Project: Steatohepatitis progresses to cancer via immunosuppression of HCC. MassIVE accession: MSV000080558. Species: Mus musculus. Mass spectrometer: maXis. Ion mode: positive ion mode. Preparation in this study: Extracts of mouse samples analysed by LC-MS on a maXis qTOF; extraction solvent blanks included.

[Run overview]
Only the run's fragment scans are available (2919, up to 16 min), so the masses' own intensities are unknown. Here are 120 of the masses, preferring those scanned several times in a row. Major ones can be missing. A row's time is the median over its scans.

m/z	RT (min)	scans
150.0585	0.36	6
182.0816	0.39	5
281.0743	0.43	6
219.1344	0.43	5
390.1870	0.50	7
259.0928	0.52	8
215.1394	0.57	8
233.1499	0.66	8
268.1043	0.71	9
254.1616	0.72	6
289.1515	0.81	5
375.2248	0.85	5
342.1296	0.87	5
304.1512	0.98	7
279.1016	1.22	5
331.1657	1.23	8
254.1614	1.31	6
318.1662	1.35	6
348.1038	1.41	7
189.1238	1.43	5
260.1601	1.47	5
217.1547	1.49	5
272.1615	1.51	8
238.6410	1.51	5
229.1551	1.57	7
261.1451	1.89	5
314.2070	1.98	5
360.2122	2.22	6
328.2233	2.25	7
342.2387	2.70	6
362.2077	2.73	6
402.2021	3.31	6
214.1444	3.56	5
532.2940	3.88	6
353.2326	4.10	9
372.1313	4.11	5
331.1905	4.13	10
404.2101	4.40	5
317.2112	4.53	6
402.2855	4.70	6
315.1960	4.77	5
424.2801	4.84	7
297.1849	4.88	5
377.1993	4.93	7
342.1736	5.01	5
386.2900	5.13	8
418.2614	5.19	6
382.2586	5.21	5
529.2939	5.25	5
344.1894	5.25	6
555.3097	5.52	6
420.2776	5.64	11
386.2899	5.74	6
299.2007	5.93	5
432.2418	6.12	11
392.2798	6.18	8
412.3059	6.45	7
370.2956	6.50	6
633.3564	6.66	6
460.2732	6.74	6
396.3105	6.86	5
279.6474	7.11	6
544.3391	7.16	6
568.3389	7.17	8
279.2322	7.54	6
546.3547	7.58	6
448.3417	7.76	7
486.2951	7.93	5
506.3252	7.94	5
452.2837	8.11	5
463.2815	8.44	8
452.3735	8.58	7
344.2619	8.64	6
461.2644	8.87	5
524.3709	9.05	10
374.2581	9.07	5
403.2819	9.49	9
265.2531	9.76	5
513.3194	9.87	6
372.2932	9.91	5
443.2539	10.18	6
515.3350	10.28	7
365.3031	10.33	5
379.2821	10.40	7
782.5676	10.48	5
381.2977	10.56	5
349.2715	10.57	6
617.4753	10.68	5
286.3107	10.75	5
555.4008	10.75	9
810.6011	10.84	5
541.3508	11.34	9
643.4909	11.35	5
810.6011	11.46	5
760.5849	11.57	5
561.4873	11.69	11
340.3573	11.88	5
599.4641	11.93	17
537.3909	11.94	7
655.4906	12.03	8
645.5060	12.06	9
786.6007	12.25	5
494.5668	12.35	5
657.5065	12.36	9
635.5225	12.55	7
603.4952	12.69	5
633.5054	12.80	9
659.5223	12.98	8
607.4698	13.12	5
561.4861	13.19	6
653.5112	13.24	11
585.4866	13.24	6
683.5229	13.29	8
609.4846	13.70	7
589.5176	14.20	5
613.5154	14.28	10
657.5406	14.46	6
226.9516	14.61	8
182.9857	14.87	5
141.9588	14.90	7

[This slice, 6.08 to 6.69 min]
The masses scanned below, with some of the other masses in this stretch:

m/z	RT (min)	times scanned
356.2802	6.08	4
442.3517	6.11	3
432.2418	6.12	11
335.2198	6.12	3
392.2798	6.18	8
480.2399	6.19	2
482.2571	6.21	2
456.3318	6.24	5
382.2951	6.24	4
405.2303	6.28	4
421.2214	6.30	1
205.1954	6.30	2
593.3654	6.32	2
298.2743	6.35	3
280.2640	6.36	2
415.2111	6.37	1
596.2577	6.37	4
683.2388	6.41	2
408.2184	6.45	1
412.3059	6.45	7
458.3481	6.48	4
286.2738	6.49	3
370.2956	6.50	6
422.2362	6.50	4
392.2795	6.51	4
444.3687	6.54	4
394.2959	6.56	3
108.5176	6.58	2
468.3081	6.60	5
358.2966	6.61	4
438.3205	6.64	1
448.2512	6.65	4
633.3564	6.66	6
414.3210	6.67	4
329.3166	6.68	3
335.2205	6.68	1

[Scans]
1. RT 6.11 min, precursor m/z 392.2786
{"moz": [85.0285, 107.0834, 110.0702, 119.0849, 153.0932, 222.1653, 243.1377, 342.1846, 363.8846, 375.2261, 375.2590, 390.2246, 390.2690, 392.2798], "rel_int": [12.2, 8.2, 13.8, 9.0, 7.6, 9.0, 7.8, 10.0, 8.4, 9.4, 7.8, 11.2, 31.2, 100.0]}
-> Tentative composition C23H38NO4+.

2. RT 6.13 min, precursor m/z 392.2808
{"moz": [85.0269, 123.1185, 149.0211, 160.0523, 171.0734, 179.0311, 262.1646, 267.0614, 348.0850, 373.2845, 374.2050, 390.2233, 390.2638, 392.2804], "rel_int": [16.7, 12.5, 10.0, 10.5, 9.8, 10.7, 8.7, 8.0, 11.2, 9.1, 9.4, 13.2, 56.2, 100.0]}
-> Tentative composition C23H38NO4+. This scan alone may not settle the call.

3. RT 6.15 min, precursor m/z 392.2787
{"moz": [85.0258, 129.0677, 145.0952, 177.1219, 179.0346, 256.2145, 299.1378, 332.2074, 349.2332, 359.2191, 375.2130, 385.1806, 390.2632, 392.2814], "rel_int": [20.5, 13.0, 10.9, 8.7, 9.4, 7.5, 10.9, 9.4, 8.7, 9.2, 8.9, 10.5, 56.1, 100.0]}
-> Tentative composition C23H38NO4+. This scan alone may not settle the call.

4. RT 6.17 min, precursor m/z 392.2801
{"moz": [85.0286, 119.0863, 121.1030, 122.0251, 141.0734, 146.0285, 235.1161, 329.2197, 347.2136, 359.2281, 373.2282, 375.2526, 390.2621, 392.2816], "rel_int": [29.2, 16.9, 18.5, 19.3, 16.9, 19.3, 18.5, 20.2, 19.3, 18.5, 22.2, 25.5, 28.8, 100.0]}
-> Ion formula C23H38NO4+; adduct and structure open. Some main peaks are unassigned, so the spectrum may be mixed.

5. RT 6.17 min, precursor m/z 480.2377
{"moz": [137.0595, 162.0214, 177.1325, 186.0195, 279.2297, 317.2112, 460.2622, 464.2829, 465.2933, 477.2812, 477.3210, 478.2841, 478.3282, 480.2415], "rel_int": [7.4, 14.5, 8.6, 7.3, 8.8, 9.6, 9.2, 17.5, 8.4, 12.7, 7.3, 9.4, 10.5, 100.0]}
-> Tentative composition C23H39NNaO6S+. This ion alone may not settle the call.

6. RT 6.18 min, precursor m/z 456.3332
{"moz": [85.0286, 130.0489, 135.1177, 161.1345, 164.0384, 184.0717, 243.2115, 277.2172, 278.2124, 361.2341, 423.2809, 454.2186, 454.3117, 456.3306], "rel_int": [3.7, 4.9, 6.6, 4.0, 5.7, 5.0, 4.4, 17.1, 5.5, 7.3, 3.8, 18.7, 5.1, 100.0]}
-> Tentative composition C25H46NO6+. This scan alone may not settle the call.

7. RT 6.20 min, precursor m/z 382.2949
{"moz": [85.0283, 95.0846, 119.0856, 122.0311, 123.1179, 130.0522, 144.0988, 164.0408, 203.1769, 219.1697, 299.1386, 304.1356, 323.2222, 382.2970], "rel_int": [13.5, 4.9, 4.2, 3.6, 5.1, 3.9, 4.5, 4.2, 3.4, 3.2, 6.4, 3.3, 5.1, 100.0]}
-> Ion formula C22H40NO4+; adduct and structure open.

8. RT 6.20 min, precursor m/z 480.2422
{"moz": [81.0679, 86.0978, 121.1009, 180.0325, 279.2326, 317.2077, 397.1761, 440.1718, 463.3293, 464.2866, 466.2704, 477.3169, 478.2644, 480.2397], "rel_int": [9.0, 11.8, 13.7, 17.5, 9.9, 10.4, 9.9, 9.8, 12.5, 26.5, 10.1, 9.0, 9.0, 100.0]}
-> Low-mass fragments fit 121.1009 C9H13+.

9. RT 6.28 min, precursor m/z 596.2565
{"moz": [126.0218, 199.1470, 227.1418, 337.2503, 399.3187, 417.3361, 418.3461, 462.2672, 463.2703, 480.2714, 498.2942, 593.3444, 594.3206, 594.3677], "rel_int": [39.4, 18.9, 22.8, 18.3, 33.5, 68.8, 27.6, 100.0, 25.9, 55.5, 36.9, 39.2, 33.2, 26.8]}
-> Ion formula C26H46NO10S2+; adduct and structure open.
Possible structures for C26H45NO10S2 [M+H]+ (probability): 3-Sulfocholyltaurine, CC(CCC(=O)NCCS(=O)(=O)O)C1CCC2C3C(O)CC4CC(OS(=O)(=O)O)CCC4(C)C3CC(O)C12C (20%) | CC(CCC(=O)NCCS(=O)(=O)O)C1CCC2C3C(OS(=O)(=O)O)CC4CC(O)CCC4(C)C3CC(O)C12C (10%) | CC(CCC(=O)NCCS(=O)(=O)O)C1CCC2C3C(OS(=O)(=O)O)C(O)C4CC(O)CCC4(C)C3CCC12C (6%) | something else (64%)
Assigned peaks: 480.2714 = C26H40O8+• | 462.2672 = C22H40NO9+ | 337.2503 = C24H33O+ | 227.1418 = C16H19O+ | 199.1470 = C15H19+ | 126.0218 = C2H8NO3S+

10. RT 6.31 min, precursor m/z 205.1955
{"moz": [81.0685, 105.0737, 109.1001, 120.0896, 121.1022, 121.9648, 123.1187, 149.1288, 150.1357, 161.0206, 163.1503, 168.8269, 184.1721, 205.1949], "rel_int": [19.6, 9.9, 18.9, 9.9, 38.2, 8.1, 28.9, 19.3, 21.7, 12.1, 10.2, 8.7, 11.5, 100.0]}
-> Ion formula C15H25+; adduct and structure open.

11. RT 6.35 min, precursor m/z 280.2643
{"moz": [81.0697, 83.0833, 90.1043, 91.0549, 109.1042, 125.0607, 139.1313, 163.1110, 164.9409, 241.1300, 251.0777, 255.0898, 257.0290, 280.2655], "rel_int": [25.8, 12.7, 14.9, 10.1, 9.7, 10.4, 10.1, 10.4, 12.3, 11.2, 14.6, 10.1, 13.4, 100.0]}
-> Tentative composition C18H34NO+.

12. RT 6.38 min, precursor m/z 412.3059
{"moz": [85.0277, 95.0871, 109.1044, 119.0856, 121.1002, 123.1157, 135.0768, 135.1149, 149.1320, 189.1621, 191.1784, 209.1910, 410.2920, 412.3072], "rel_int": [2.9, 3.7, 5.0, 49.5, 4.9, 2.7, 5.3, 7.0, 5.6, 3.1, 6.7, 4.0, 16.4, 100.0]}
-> Ion formula C23H42NO5+; adduct and structure open.
Assigned peaks: 412.3072 = C23H42NO5+ precursor | 209.1910 = C14H25O+ | 191.1784 = C14H23+ | 149.1320 = C11H17+ | 123.1157 = C9H15+ | 121.1002 = C9H13+ | 119.0856 = C9H11+ | 85.0277 = C4H5O2+

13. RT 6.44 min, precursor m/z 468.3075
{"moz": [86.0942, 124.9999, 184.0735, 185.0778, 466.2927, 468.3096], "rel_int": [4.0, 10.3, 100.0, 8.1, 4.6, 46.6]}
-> Ion formula C22H47NO7P+; adduct and structure open.
Assigned peaks: 468.3096 = C22H47NO7P+ precursor | 184.0735 = C5H15NO4P+ | 124.9999 = C2H6O4P+

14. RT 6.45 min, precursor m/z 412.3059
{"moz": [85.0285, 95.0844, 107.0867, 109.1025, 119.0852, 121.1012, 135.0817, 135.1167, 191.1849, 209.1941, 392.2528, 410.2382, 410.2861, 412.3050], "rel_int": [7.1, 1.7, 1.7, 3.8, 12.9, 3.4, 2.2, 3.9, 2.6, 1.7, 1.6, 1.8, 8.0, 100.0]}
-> Ion formula C23H42NO5+; adduct and structure open.
Assigned peaks: 412.3050 = C23H42NO5+ precursor | 135.1167 = C10H15+ | 121.1012 = C9H13+ | 119.0852 = C9H11+ | 95.0844 = C7H11+ | 85.0285 = C4H5O2+

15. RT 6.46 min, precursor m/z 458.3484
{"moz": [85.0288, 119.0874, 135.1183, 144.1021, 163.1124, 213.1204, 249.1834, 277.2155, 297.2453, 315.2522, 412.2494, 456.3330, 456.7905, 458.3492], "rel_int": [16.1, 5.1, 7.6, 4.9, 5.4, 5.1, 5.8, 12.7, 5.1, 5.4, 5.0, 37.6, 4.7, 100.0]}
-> acylcarnitine; CAR 18:1;O2; C25H47NO6; [M+H]+.
Assigned peaks: 458.3492 = C25H48NO6+ precursor | 315.2522 = C18H35O4+ | 249.1834 = C16H25O2+ | 163.1124 = C11H15O+ | 144.1021 = C7H14NO2+ | 85.0288 = C4H5O2+

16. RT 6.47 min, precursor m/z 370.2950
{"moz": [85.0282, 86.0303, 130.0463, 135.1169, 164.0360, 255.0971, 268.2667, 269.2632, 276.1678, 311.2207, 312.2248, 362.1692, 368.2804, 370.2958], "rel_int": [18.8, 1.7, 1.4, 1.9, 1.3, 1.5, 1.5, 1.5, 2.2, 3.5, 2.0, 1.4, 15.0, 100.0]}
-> Ion formula C21H40NO4+; adduct and structure open.
Assigned peaks: 370.2958 = C21H40NO4+ precursor | 311.2207 = C18H31O4+ | 135.1169 = C10H15+ | 85.0282 = C4H5O2+

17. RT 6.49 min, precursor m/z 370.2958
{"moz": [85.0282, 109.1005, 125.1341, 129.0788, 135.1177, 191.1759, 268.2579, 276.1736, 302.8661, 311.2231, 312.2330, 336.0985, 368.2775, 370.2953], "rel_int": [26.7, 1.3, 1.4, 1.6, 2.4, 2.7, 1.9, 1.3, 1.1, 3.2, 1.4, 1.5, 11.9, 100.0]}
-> Lipid: CAR 14:1 (C21H39NO4, [M+H]+).
Assigned peaks: 370.2953 = C21H40NO4+ precursor | 311.2231 = C18H31O4+ | 135.1177 = C10H15+ | 109.1005 = C8H13+ | 85.0282 = C4H5O2+

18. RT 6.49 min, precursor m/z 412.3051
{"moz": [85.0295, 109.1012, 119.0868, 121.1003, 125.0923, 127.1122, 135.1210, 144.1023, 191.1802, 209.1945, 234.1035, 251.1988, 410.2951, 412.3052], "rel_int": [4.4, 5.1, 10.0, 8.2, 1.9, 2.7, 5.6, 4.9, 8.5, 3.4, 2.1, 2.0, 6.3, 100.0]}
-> acylcarnitine; CAR 16:2;O; C23H41NO5; [M+H]+. The places of the oxygens and of any double bond are not determined.
Assigned peaks: 412.3052 = C23H42NO5+ precursor | 251.1988 = C16H27O2+ | 191.1802 = C14H23+ | 144.1023 = C7H14NO2+ | 127.1122 = C8H15O+ | 121.1003 = C9H13+ | 109.1012 = C8H13+ | 85.0295 = C4H5O2+

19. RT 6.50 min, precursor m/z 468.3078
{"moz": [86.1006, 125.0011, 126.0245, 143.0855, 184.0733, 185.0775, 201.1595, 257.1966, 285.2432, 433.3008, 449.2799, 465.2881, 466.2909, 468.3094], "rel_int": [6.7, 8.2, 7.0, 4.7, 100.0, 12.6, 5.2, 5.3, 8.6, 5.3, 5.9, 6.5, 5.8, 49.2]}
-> Ion formula C22H47NO7P+; adduct and structure open.
Assigned peaks: 468.3094 = C22H47NO7P+ precursor | 285.2432 = C17H33O3+ | 184.0733 = C5H15NO4P+ | 143.0855 = C11H11+

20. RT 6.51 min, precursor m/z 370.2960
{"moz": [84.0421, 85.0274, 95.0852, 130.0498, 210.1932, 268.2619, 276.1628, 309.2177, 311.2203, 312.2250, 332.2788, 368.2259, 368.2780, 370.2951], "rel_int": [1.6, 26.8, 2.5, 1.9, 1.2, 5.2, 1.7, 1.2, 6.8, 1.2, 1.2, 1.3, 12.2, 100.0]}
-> Level 3: CAR 14:1 | C21H39NO4 | [M+H]+.
Assigned peaks: 370.2951 = C21H40NO4+ precursor | 332.2788 = C18H38NO4+ | 311.2203 = C18H31O4+ | 268.2619 = C17H34NO+ | 130.0498 = C5H8NO3+ | 95.0852 = C7H11+ | 85.0274 = C4H5O2+

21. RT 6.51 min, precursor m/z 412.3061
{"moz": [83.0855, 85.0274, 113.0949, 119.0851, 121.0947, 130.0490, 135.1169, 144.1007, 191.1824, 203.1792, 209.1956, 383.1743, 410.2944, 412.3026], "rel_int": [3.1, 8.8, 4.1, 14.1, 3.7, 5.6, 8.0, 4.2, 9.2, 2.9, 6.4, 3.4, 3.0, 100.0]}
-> Level 3: CAR 16:2;O | C23H41NO5 | [M+H]+. The places of the oxygens and of any double bond are not determined.
Assigned peaks: 412.3026 = C23H42NO5+ precursor | 203.1792 = C15H23+ | 135.1169 = C10H15+ | 130.0490 = C5H8NO3+ | 119.0851 = C9H11+ | 85.0274 = C4H5O2+ | 83.0855 = C6H11+

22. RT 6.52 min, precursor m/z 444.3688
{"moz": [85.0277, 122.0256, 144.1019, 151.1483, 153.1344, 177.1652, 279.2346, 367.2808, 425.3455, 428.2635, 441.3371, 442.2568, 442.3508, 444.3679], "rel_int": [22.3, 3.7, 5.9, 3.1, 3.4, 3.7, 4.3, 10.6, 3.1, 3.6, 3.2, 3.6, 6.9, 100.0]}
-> Fragments are those of a acylcarnitine. Mass fits CAR 18:0;O, C25H49NO5, as [M+H]+.
Assigned peaks: 444.3679 = C25H50NO5+ precursor | 151.1483 = C11H19+ | 144.1019 = C7H14NO2+ | 85.0277 = C4H5O2+

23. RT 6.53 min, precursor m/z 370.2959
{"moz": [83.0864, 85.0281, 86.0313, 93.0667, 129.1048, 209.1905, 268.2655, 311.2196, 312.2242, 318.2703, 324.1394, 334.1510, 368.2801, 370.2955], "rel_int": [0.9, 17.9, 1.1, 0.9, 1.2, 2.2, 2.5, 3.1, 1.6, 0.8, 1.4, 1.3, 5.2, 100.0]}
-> Ion formula C21H40NO4+; adduct and structure open.
Assigned peaks: 370.2955 = C21H40NO4+ precursor | 311.2196 = C18H31O4+ | 209.1905 = C14H25O+ | 85.0281 = C4H5O2+ | 83.0864 = C6H11+

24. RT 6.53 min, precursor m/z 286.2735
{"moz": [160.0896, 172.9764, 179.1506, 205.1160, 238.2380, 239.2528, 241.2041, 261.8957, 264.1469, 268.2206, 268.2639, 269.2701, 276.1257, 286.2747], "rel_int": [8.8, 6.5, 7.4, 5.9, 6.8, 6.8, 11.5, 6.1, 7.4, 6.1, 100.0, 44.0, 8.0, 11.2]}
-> C17H36NO2+; most likely C17H35NO2 as [M+H]+. No structure assigned.
Assigned peaks: 286.2747 = C17H36NO2+ precursor | 268.2639 = C17H34NO+

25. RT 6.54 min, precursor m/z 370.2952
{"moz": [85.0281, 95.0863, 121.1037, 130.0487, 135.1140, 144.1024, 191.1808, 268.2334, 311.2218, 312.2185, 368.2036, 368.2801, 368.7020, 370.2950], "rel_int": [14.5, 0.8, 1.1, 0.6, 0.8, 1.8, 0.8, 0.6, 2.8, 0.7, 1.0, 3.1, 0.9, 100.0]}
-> Lipid: CAR 14:1 (C21H39NO4, [M+H]+).
Assigned peaks: 370.2950 = C21H40NO4+ precursor | 312.2185 = C17H30NO4+ | 311.2218 = C18H31O4+ | 144.1024 = C7H14NO2+ | 95.0863 = C7H11+ | 85.0281 = C4H5O2+

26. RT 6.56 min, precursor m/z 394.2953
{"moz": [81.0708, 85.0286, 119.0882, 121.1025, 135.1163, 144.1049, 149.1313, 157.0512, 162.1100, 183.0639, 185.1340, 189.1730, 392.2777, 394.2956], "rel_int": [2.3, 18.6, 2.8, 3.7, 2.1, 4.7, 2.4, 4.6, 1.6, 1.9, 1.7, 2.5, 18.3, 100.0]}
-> Ion formula C23H40NO4+; adduct and structure open.
Assigned peaks: 394.2956 = C23H40NO4+ precursor | 183.0639 = C9H11O4+ | 157.0512 = C10H7NO+• | 135.1163 = C10H15+ | 85.0286 = C4H5O2+ | 81.0708 = C6H9+

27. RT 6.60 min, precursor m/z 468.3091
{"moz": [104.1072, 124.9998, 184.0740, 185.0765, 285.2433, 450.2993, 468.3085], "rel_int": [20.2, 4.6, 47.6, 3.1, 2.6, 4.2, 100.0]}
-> Level 3: LPC 14:0 | C22H46NO7P | [M+H]+.
Assigned peaks: 468.3085 = C22H47NO7P+ precursor | 450.2993 = C22H45NO6P+ | 285.2433 = C17H33O3+ | 184.0740 = C5H15NO4P+ | 124.9998 = C2H6O4P+ | 104.1072 = C5H14NO+

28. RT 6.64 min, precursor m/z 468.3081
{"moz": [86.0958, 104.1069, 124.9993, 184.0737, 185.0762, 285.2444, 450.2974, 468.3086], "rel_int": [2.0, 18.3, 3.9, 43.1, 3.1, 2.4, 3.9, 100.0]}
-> Lipid: LPC 14:0 (C22H46NO7P, [M+H]+).
Assigned peaks: 468.3086 = C22H47NO7P+ precursor | 450.2974 = C22H45NO6P+ | 184.0737 = C5H15NO4P+ | 124.9993 = C2H6O4P+ | 104.1069 = C5H14NO+ | 86.0958 = C5H12N+

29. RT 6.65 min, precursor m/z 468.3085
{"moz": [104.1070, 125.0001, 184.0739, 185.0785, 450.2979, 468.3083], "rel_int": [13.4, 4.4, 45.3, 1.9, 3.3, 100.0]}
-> Lipid: LPC 14:0 (C22H46NO7P, [M+H]+).
Assigned peaks: 468.3083 = C22H47NO7P+ precursor | 450.2979 = C22H45NO6P+ | 184.0739 = C5H15NO4P+ | 125.0001 = C2H6O4P+ | 104.1070 = C5H14NO+

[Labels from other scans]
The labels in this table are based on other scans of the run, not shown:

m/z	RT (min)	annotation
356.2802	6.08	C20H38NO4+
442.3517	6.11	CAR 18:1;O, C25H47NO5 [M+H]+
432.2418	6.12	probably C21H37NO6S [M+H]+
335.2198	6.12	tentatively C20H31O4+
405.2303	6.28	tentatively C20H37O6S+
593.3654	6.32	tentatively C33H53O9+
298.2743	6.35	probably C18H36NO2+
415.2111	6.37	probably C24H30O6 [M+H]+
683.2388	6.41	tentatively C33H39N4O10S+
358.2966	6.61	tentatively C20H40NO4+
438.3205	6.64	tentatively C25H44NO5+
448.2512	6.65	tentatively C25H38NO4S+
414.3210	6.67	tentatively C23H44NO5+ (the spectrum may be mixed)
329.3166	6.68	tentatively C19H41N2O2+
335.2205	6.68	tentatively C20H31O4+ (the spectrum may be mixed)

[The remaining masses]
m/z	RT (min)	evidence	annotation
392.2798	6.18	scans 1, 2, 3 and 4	tentatively C23H38NO4+
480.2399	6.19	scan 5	tentatively C23H39NNaO6S+
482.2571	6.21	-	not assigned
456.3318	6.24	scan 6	tentatively C25H46NO6+
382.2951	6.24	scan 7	probably C22H40NO4+
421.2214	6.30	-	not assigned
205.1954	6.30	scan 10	probably C15H25+
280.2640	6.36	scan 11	tentatively C18H34NO+
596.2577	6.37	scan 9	C26H46NO10S2+
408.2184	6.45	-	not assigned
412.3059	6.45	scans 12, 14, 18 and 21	CAR 16:2;O, C23H41NO5 [M+H]+
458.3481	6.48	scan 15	CAR 18:1;O2, C25H47NO6 [M+H]+
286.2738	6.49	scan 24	probably C17H35NO2 [M+H]+
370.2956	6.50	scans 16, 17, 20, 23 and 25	CAR 14:1, C21H39NO4 [M+H]+
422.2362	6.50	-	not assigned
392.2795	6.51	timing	probably [M+Na]+ of the molecule that gives 370.2956 (CAR 14:1)
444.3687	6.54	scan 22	CAR 18:0;O, C25H49NO5 [M+H]+
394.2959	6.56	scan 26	C23H40NO4+
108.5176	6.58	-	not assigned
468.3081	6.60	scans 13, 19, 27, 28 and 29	LPC 14:0, C22H46NO7P [M+H]+
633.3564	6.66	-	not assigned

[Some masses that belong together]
- At 6.50 min, 2 masses probably come from one molecule, CAR 14:1 (C21H39NO4): 370.2956 [M+H]+ and 392.2795 [M+Na]+.